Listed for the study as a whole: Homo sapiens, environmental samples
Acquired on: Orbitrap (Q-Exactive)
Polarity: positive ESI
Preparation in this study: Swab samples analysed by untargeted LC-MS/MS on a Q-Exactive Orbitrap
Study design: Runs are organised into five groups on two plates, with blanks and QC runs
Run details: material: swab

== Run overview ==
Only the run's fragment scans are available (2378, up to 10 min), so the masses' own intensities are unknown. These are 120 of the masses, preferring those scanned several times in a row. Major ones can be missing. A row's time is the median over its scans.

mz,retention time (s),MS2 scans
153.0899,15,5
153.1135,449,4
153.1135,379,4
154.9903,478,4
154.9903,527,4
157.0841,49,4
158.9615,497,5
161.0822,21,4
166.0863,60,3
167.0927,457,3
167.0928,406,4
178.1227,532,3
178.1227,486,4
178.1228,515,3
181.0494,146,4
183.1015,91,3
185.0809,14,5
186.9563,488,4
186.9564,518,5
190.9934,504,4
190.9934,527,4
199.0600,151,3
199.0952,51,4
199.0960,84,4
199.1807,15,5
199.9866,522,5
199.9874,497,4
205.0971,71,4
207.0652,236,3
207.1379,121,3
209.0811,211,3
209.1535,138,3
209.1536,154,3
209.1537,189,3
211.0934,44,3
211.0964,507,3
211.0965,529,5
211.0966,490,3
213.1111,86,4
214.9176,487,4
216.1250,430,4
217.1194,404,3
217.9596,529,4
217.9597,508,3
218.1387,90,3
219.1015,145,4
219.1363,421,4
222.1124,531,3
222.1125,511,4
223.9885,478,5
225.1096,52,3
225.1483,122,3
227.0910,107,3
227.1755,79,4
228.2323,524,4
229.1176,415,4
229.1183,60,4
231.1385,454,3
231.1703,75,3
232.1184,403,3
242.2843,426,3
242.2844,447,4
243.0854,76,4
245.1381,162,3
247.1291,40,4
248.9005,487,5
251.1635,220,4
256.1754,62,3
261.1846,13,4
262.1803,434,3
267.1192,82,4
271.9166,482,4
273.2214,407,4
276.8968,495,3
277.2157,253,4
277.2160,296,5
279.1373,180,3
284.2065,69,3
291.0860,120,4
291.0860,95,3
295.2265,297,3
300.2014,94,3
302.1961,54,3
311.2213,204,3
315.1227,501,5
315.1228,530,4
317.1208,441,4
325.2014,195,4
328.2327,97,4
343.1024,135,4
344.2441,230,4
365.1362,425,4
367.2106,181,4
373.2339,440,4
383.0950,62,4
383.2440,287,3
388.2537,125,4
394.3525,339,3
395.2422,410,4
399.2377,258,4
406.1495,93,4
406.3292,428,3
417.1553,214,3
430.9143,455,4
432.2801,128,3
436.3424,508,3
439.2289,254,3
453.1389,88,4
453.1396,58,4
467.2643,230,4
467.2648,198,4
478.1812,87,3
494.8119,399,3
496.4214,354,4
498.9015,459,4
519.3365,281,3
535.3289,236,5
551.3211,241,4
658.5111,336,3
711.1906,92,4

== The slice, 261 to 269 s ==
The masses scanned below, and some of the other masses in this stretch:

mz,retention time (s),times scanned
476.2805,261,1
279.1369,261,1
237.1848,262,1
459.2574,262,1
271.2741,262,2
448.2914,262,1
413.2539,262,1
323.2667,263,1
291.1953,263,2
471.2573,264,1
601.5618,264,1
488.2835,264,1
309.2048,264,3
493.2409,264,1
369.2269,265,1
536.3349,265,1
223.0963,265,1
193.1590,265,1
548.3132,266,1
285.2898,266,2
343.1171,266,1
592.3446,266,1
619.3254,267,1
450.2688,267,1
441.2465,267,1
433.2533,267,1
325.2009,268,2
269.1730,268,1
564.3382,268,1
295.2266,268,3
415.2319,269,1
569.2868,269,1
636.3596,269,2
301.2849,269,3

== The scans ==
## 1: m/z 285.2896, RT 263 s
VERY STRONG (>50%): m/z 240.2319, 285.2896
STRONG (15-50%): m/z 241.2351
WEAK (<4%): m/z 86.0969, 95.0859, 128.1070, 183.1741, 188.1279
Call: Likely N-[3-(Dimethylamino)propyl]dodecanamide, CCCCCCCCCCCC(=O)NCCCN(C)C or a close isomer (C17H36N2O, [M+H]+). Estimated probability 0.90.
Peaks:
  240.2319 = C15H30NO+ (loss of C2H7N)
  285.2896 = C17H37N2O+ precursor

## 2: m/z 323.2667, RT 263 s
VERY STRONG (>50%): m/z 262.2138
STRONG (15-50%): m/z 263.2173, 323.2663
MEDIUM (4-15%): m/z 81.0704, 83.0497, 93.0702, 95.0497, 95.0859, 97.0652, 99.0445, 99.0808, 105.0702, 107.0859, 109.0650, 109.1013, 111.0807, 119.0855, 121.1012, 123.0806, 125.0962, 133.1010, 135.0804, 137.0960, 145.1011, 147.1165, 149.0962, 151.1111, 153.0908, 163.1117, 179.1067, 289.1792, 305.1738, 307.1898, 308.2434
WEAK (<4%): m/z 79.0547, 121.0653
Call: Likely lauramidopropyl dimethylamine oxide, CCCCCCCCCCCC(=O)NCCC[N+](C)(C)[O-] or a close isomer (C17H36N2O2, [M+Na]+). Another ion of the same compound would help confirm this. Estimated probability 0.71.
Peaks:
  81.0704 = C6H9+
  83.0497 = C5H7O+
  93.0702 = C7H9+
  95.0497 = C6H7O+
  95.0859 = C7H11+
  97.0652 = C6H9O+
  99.0445 = C5H7O2+
  99.0808 = C6H11O+
  105.0702 = C8H9+
  107.0859 = C8H11+
  109.0650 = C7H9O+
  109.1013 = C8H13+
  111.0807 = C7H11O+
  119.0855 = C9H11+
  121.1012 = C9H13+
  133.1010 = C10H13+
  135.0804 = C9H11O+
  137.0960 = C9H13O+
  145.1011 = C11H13+
  147.1165 = C11H15+
  149.0962 = C10H13O+
  151.1111 = C10H15O+
  153.0908 = C9H13O2+
  163.1117 = C11H15O+
  262.2138 = C15H29NNaO+ (loss of C2H7NO)
  323.2663 = C17H36N2NaO2+ precursor

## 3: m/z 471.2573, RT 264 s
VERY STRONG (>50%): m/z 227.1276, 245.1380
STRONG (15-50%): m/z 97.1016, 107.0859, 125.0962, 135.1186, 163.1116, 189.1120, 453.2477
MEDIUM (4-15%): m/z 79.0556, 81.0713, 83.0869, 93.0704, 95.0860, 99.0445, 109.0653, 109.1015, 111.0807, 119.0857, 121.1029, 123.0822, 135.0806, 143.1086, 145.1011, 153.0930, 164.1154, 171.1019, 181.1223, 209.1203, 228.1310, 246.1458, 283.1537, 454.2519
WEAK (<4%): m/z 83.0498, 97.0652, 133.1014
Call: Likely formula C24H38O9 ([M+H]+, ion C24H39O9+). Estimated probability 0.83.
Peaks:
  93.0704 = C7H9+
  95.0860 = C7H11+
  97.1016 = C7H13+
  99.0445 = C5H7O2+
  107.0859 = C8H11+
  109.0653 = C7H9O+
  109.1015 = C8H13+
  111.0807 = C7H11O+
  119.0857 = C9H11+
  135.0806 = C9H11O+
  145.1011 = C11H13+
  163.1116 = C11H15O+
  171.1019 = C9H15O3+
  181.1223 = C11H17O2+
  189.1120 = C9H17O4+
  227.1276 = C12H19O4+
  245.1380 = C12H21O5+
  283.1537 = C15H23O5+
  453.2477 = C24H37O8+ (loss of H2O)

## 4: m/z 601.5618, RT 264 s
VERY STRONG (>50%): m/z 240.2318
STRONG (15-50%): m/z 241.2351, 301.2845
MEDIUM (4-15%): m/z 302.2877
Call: Comes out with scan 2, and the two masses fit one molecule, C17H36N2O2, as [M+Na]+ there and [2M+H]+ here. So this ion is probably C34H73N4O4+.
Peaks:
  240.2318 = C15H30NO+
  301.2845 = C17H37N2O2+

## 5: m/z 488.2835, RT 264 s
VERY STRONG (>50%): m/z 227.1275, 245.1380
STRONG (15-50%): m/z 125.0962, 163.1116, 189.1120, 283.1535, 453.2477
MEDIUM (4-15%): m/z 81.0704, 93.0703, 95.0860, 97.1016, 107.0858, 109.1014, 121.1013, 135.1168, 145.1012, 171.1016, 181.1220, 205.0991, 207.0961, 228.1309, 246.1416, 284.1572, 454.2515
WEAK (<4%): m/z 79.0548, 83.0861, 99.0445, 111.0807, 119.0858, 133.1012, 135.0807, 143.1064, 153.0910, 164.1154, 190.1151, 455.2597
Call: Elutes with scan 3, and together they fit one molecule, C24H38O9, as [M+H]+ there and [M+NH4]+ here. From this scan alone: Losses from the precursor: H2O + NH3 to 453.2477. Small ions: 145.1012 C11H13+, 135.1168 C10H15+, 121.1013 C9H13+, 109.1014 C8H13+, 107.0858 C8H11+, 97.1016 C7H13+, 95.0860 C7H11+, 93.0703 C7H9+, 81.0704 C6H9+. Ranked ion formulas (unconfirmed): C24H42NO9+, score 0.17.

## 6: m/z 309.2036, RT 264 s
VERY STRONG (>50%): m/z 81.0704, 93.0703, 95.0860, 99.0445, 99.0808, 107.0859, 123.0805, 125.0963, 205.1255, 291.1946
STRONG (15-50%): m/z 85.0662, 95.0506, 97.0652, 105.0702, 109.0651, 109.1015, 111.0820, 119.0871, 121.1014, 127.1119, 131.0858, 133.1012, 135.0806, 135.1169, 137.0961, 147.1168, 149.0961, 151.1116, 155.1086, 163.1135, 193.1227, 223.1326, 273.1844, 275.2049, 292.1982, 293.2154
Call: Losses from the precursor: H2O to 291.1946. Small ions: 127.1119 C8H15O+, 109.1015 C8H13+, 109.0651 C7H9O+, 107.0859 C8H11+, 105.0702 C8H9+, 99.0808 C6H11O+, 99.0445 C5H7O2+, 97.0652 C6H9O+, 95.0860 C7H11+, 93.0703 C7H9+, 81.0704 C6H9+. Ranked ion formulas (unconfirmed): C16H30NaO4+, score 0.18.

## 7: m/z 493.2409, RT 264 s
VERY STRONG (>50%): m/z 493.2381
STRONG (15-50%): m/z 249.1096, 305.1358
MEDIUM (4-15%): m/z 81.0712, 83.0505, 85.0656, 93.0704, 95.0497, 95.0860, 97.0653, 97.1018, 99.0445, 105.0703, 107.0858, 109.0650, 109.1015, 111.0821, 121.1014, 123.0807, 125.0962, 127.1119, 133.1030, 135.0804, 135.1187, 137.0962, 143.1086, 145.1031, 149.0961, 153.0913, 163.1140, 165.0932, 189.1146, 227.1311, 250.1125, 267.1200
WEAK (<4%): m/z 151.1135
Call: Appears at about the same time as scan 3, and together they fit one molecule, C24H38O9, as [M+H]+ there and [M+Na]+ here. So this ion is probably C24H38NaO9+.
Peaks:
  85.0656 = C5H9O+
  93.0704 = C7H9+
  95.0497 = C6H7O+
  95.0860 = C7H11+
  97.0653 = C6H9O+
  97.1018 = C7H13+
  99.0445 = C5H7O2+
  105.0703 = C8H9+
  107.0858 = C8H11+
  109.0650 = C7H9O+
  109.1015 = C8H13+
  121.1014 = C9H13+
  127.1119 = C8H15O+
  135.0804 = C9H11O+
  137.0962 = C9H13O+
  149.0961 = C10H13O+
  153.0913 = C9H13O2+
  249.1096 = C12H18NaO4+
  267.1200 = C12H20NaO5+
  305.1358 = C15H22NaO5+
  493.2381 = C24H38NaO9+ precursor

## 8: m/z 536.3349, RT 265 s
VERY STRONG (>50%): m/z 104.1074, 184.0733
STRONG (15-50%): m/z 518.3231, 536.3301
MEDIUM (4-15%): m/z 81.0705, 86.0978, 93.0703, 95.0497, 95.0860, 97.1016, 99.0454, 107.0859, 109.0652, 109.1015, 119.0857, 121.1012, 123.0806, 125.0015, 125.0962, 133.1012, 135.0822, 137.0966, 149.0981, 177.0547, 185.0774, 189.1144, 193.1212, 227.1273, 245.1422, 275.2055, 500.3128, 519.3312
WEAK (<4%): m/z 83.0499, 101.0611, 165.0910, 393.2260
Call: Tentatively the lipid LPC 18:2;O (C26H50NO8P, [M+H]+). Estimated probability 0.80.
Peaks:
  81.0705 = C6H9+
  93.0703 = C7H9+
  95.0497 = C6H7O+
  95.0860 = C7H11+
  97.1016 = C7H13+
  104.1074 = C5H14NO+
  107.0859 = C8H11+
  109.0652 = C7H9O+
  109.1015 = C8H13+
  119.0857 = C9H11+
  121.1012 = C9H13+
  133.1012 = C10H13+
  137.0966 = C9H13O+
  177.0547 = C10H9O3+
  184.0733 = C5H15NO4P+
  227.1273 = C12H19O4+
  500.3128 = C26H47NO6P+ (loss of 2 H2O)
  518.3231 = C26H49NO7P+ (loss of H2O)
  536.3301 = C26H51NO8P+ precursor

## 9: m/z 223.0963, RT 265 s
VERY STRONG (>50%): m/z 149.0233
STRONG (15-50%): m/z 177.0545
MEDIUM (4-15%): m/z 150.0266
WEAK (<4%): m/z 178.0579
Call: Likely Diethyl phthalate, CCOC(=O)c1ccccc1C(=O)OCC (C12H14O4, [M+H]+). Estimated probability 0.86.
Structure candidates for C12H14O4 [M+H]+, most likely first:
  Diethyl phthalate, CCOC(=O)c1ccccc1C(=O)OCC: 0.86
  other: 0.14
Peaks:
  149.0233 = C8H5O3+ (loss of C4H10O)
  177.0545 = C10H9O3+ (loss of C2H6O)

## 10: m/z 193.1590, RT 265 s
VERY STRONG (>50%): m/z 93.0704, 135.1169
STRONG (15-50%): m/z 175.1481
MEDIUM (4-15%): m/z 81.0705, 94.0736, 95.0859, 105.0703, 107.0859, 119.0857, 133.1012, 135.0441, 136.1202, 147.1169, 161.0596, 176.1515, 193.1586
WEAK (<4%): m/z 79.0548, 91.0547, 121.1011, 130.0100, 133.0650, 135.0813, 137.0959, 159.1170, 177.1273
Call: Likely formula C13H20O ([M+H]+, ion C13H21O+). Estimated probability 0.79.
Structure candidates for C13H20O [M+H]+, most likely first:
  Ionone, CC(=O)C=CC1C(C)=CCCC1(C)C: 0.10
  1-(3-methyl-6-prop-1-en-2-ylcyclohex-2-en-1-yl)propan-2-one, C=C(C)C1CCC(C)=CC1CC(C)=O: 0.05
  pseudoionone, CC(=O)C=CC=C(C)CCC=C(C)C: 0.04
  other: 0.81
Peaks:
  81.0705 = C6H9+
  93.0704 = C7H9+
  95.0859 = C7H11+ (loss of C6H10O)
  105.0703 = C8H9+ (loss of C5H12O)
  107.0859 = C8H11+ (loss of C5H10O)
  119.0857 = C9H11+ (loss of C4H10O)
  133.1012 = C10H13+ (loss of C3H8O)
  135.1169 = C10H15+ (loss of C3H6O)
  147.1169 = C11H15+ (loss of C2H6O)
  175.1481 = C13H19+ (loss of H2O)
  193.1586 = C13H21O+ precursor

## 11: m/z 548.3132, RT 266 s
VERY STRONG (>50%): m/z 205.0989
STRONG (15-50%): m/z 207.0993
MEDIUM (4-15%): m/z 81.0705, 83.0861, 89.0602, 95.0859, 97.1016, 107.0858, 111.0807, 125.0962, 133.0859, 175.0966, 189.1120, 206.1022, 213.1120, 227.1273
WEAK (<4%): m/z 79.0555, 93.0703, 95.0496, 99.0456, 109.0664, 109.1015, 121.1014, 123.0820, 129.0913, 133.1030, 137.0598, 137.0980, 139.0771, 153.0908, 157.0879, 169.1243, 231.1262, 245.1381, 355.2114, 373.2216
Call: Small ions: 111.0807 C7H11O+, 97.1016 C7H13+, 89.0602 C4H9O2+, 83.0861 C6H11+.

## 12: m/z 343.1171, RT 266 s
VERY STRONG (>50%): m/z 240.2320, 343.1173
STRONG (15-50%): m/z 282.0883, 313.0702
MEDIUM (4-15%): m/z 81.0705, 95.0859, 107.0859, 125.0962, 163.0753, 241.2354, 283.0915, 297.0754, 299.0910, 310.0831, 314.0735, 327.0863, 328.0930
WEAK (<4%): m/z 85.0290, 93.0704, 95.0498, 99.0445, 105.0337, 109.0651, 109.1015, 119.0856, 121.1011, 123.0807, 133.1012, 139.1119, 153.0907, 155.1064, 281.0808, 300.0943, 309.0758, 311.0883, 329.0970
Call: The ion is C19H19O6+. Estimated probability 1.00.
Peaks:
  81.0705 = C6H9+
  93.0704 = C7H9+
  95.0859 = C7H11+
  99.0445 = C5H7O2+
  105.0337 = C7H5O+
  107.0859 = C8H11+
  109.0651 = C7H9O+
  109.1015 = C8H13+
  119.0856 = C9H11+
  121.1011 = C9H13+
  133.1012 = C10H13+
  153.0907 = C9H13O2+
  163.0753 = C10H11O2+
  281.0808 = C17H13O4+ (loss of C2H6O2)
  282.0883 = C17H14O4+•
  297.0754 = C17H13O5+ (loss of C2H6O)
  299.0910 = C17H15O5+ (loss of C2H4O)
  309.0758 = C18H13O5+
  310.0831 = C18H14O5+•
  313.0702 = C17H13O6+ (loss of C2H6)
  327.0863 = C18H15O6+ (loss of CH4)
  328.0930 = C18H16O6+•
  343.1173 = C19H19O6+ precursor

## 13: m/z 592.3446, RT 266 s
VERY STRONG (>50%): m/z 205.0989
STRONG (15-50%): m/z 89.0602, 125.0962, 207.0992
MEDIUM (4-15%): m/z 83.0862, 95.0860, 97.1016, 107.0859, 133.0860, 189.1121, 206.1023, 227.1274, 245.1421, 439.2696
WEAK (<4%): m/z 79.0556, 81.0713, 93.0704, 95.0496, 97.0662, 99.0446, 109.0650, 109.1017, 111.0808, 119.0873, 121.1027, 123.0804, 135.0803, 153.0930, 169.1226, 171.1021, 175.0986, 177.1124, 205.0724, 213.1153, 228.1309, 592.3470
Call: Likely formula C26H51ClO11 ([M+NH4]+, ion C26H55ClNO11+). Estimated probability 0.87.
Structure candidates for C26H51ClO11 [M+NH4]+, most likely first:
  O=C(CCCCCCCCl)OCCOCCOCCOCCOCCOCCOCCOCCOCCO (in silico): 0.21
  other: 0.79
Peaks:
  83.0862 = C6H11+
  89.0602 = C4H9O2+
  95.0860 = C7H11+
  97.1016 = C7H13+
  107.0859 = C8H11+
  133.0860 = C6H13O3+
  189.1121 = C9H17O4+
  205.0989 = C10H18ClO2+
  227.1274 = C12H19O4+
  592.3470 = C26H55ClNO11+ precursor

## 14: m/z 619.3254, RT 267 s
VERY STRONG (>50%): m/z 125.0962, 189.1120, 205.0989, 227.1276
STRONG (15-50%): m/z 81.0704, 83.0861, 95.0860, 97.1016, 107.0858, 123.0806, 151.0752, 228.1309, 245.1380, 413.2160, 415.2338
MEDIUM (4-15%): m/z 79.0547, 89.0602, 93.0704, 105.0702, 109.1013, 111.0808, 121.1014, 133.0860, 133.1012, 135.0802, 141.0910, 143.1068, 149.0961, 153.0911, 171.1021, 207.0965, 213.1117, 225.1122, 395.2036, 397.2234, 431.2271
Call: Small ions: 171.1021 C9H15O3+, 143.1068 C8H15O2+, 133.1012 C10H13+, 133.0860 C6H13O3+, 121.1014 C9H13+, 111.0808 C7H11O+, 109.1013 C8H13+, 107.0858 C8H11+, 105.0702 C8H9+, 97.1016 C7H13+, 95.0860 C7H11+, 93.0704 C7H9+, 89.0602 C4H9O2+, 83.0861 C6H11+, 81.0704 C6H9+, 79.0547 C6H7+.

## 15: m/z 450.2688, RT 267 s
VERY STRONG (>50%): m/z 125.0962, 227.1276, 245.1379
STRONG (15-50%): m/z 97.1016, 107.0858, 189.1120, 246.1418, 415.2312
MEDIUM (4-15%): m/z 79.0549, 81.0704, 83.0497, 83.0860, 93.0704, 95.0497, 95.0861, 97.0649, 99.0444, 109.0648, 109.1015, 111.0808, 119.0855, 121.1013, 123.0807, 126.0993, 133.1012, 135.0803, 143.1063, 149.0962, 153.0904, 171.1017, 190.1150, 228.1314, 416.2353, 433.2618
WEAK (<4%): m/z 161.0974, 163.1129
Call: Tentative composition C21H40NO9+.
Peaks:
  79.0549 = C6H7+
  81.0704 = C6H9+
  83.0497 = C5H7O+
  83.0860 = C6H11+
  93.0704 = C7H9+
  95.0497 = C6H7O+
  95.0861 = C7H11+
  97.0649 = C6H9O+
  97.1016 = C7H13+
  99.0444 = C5H7O2+
  107.0858 = C8H11+
  109.0648 = C7H9O+
  109.1015 = C8H13+
  111.0808 = C7H11O+
  119.0855 = C9H11+
  121.1013 = C9H13+
  133.1012 = C10H13+
  135.0803 = C9H11O+
  143.1063 = C8H15O2+
  149.0962 = C10H13O+
  153.0904 = C9H13O2+
  171.1017 = C9H15O3+
  189.1120 = C9H17O4+
  227.1276 = C12H19O4+
  245.1379 = C12H21O5+
  415.2312 = C21H35O8+ (loss of H2O + NH3)

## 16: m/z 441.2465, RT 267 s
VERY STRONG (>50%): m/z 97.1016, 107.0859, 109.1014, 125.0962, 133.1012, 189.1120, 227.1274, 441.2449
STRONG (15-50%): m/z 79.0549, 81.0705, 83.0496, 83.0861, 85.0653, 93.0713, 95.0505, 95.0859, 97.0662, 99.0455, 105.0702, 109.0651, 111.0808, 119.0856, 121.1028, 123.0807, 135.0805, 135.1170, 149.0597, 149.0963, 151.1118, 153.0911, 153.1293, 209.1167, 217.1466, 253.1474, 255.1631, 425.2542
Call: Small ions: 151.1118 C10H15O+, 149.0963 C10H13O+, 135.1170 C10H15+, 133.1012 C10H13+, 119.0856 C9H11+, 111.0808 C7H11O+, 109.1014 C8H13+, 109.0651 C7H9O+, 107.0859 C8H11+, 105.0702 C8H9+, 97.1016 C7H13+, 95.0859 C7H11+, 85.0653 C5H9O+, 83.0861 C6H11+, 83.0496 C5H7O+, 81.0705 C6H9+, 79.0549 C6H7+.

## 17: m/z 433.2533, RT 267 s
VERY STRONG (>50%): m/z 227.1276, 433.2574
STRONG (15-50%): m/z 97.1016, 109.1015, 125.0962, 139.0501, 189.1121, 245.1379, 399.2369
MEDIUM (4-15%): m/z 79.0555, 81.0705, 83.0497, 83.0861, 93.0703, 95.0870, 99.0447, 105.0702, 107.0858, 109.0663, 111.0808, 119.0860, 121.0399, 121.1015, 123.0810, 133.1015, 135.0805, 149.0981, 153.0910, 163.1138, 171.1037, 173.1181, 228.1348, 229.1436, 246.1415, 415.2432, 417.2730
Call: Losses from the precursor: H2O to 415.2432. Small ions: 173.1181 C9H17O3+, 139.0501 C6H7N2O2+, 135.0805 C9H11O+, 133.1015 C10H13+, 121.1015 C9H13+, 119.0860 C9H11+, 111.0808 C7H11O+, 109.1015 C8H13+, 107.0858 C8H11+, 105.0702 C8H9+, 99.0447 C5H7O2+, 97.1016 C7H13+, 93.0703 C7H9+, 83.0861 C6H11+, 83.0497 C5H7O+, 81.0705 C6H9+. Ranked ion formulas (unconfirmed): C20H37N2O8+, score 0.38.

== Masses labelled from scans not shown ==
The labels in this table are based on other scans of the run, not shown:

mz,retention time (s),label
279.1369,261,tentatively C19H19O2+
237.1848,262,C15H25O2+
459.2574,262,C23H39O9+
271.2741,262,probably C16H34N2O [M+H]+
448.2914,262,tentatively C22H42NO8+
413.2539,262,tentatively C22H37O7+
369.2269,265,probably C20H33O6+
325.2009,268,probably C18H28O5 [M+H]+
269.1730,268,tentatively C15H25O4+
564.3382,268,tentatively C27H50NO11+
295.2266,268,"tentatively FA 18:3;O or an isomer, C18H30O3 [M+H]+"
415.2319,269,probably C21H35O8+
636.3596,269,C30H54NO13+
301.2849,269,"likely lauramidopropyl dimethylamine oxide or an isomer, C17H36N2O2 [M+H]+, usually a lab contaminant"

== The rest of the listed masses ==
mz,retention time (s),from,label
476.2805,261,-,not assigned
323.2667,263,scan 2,"likely lauramidopropyl dimethylamine oxide or an isomer, C17H36N2O2 [M+Na]+, usually a lab contaminant"
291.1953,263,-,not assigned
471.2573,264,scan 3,probably C24H38O9 [M+H]+
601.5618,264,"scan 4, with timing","probably [2M+H]+ of the molecule that gives 323.2667 (likely lauramidopropyl dimethylamine oxide or an isomer), usually a lab contaminant"
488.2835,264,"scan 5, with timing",probably [M+NH4]+ of the molecule that gives 471.2573 (C24H38O9)
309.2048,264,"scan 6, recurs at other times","not assigned (perhaps background, or a peak's tail)"
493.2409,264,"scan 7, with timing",probably [M+Na]+ of the molecule that gives 471.2573 (C24H38O9)
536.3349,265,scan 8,"tentatively LPC 18:2;O, C26H50NO8P [M+H]+"
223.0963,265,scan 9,"likely Diethyl phthalate, C12H14O4 [M+H]+, usually a lab contaminant"
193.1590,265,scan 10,probably C13H20O [M+H]+
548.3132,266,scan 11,not assigned
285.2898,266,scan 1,"likely N-[3-(Dimethylamino)propyl]dodecanamide or an isomer, C17H36N2O [M+H]+, usually a lab contaminant"
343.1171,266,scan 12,C19H19O6+
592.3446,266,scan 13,probably C26H51ClO11 [M+NH4]+
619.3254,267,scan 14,not assigned
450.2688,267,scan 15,tentatively C21H40NO9+
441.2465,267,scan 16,not assigned
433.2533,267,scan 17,not assigned
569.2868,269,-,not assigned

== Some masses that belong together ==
- At 263 s, 2 masses probably come from one molecule, likely lauramidopropyl dimethylamine oxide or an isomer (C17H36N2O2), usually a lab contaminant: 323.2667 [M+Na]+ and 601.5618 [2M+H]+.
- At 264 s, 3 masses probably come from one molecule, C24H38O9: 471.2573 [M+H]+, 493.2409 [M+Na]+ and 488.2835 [M+NH4]+.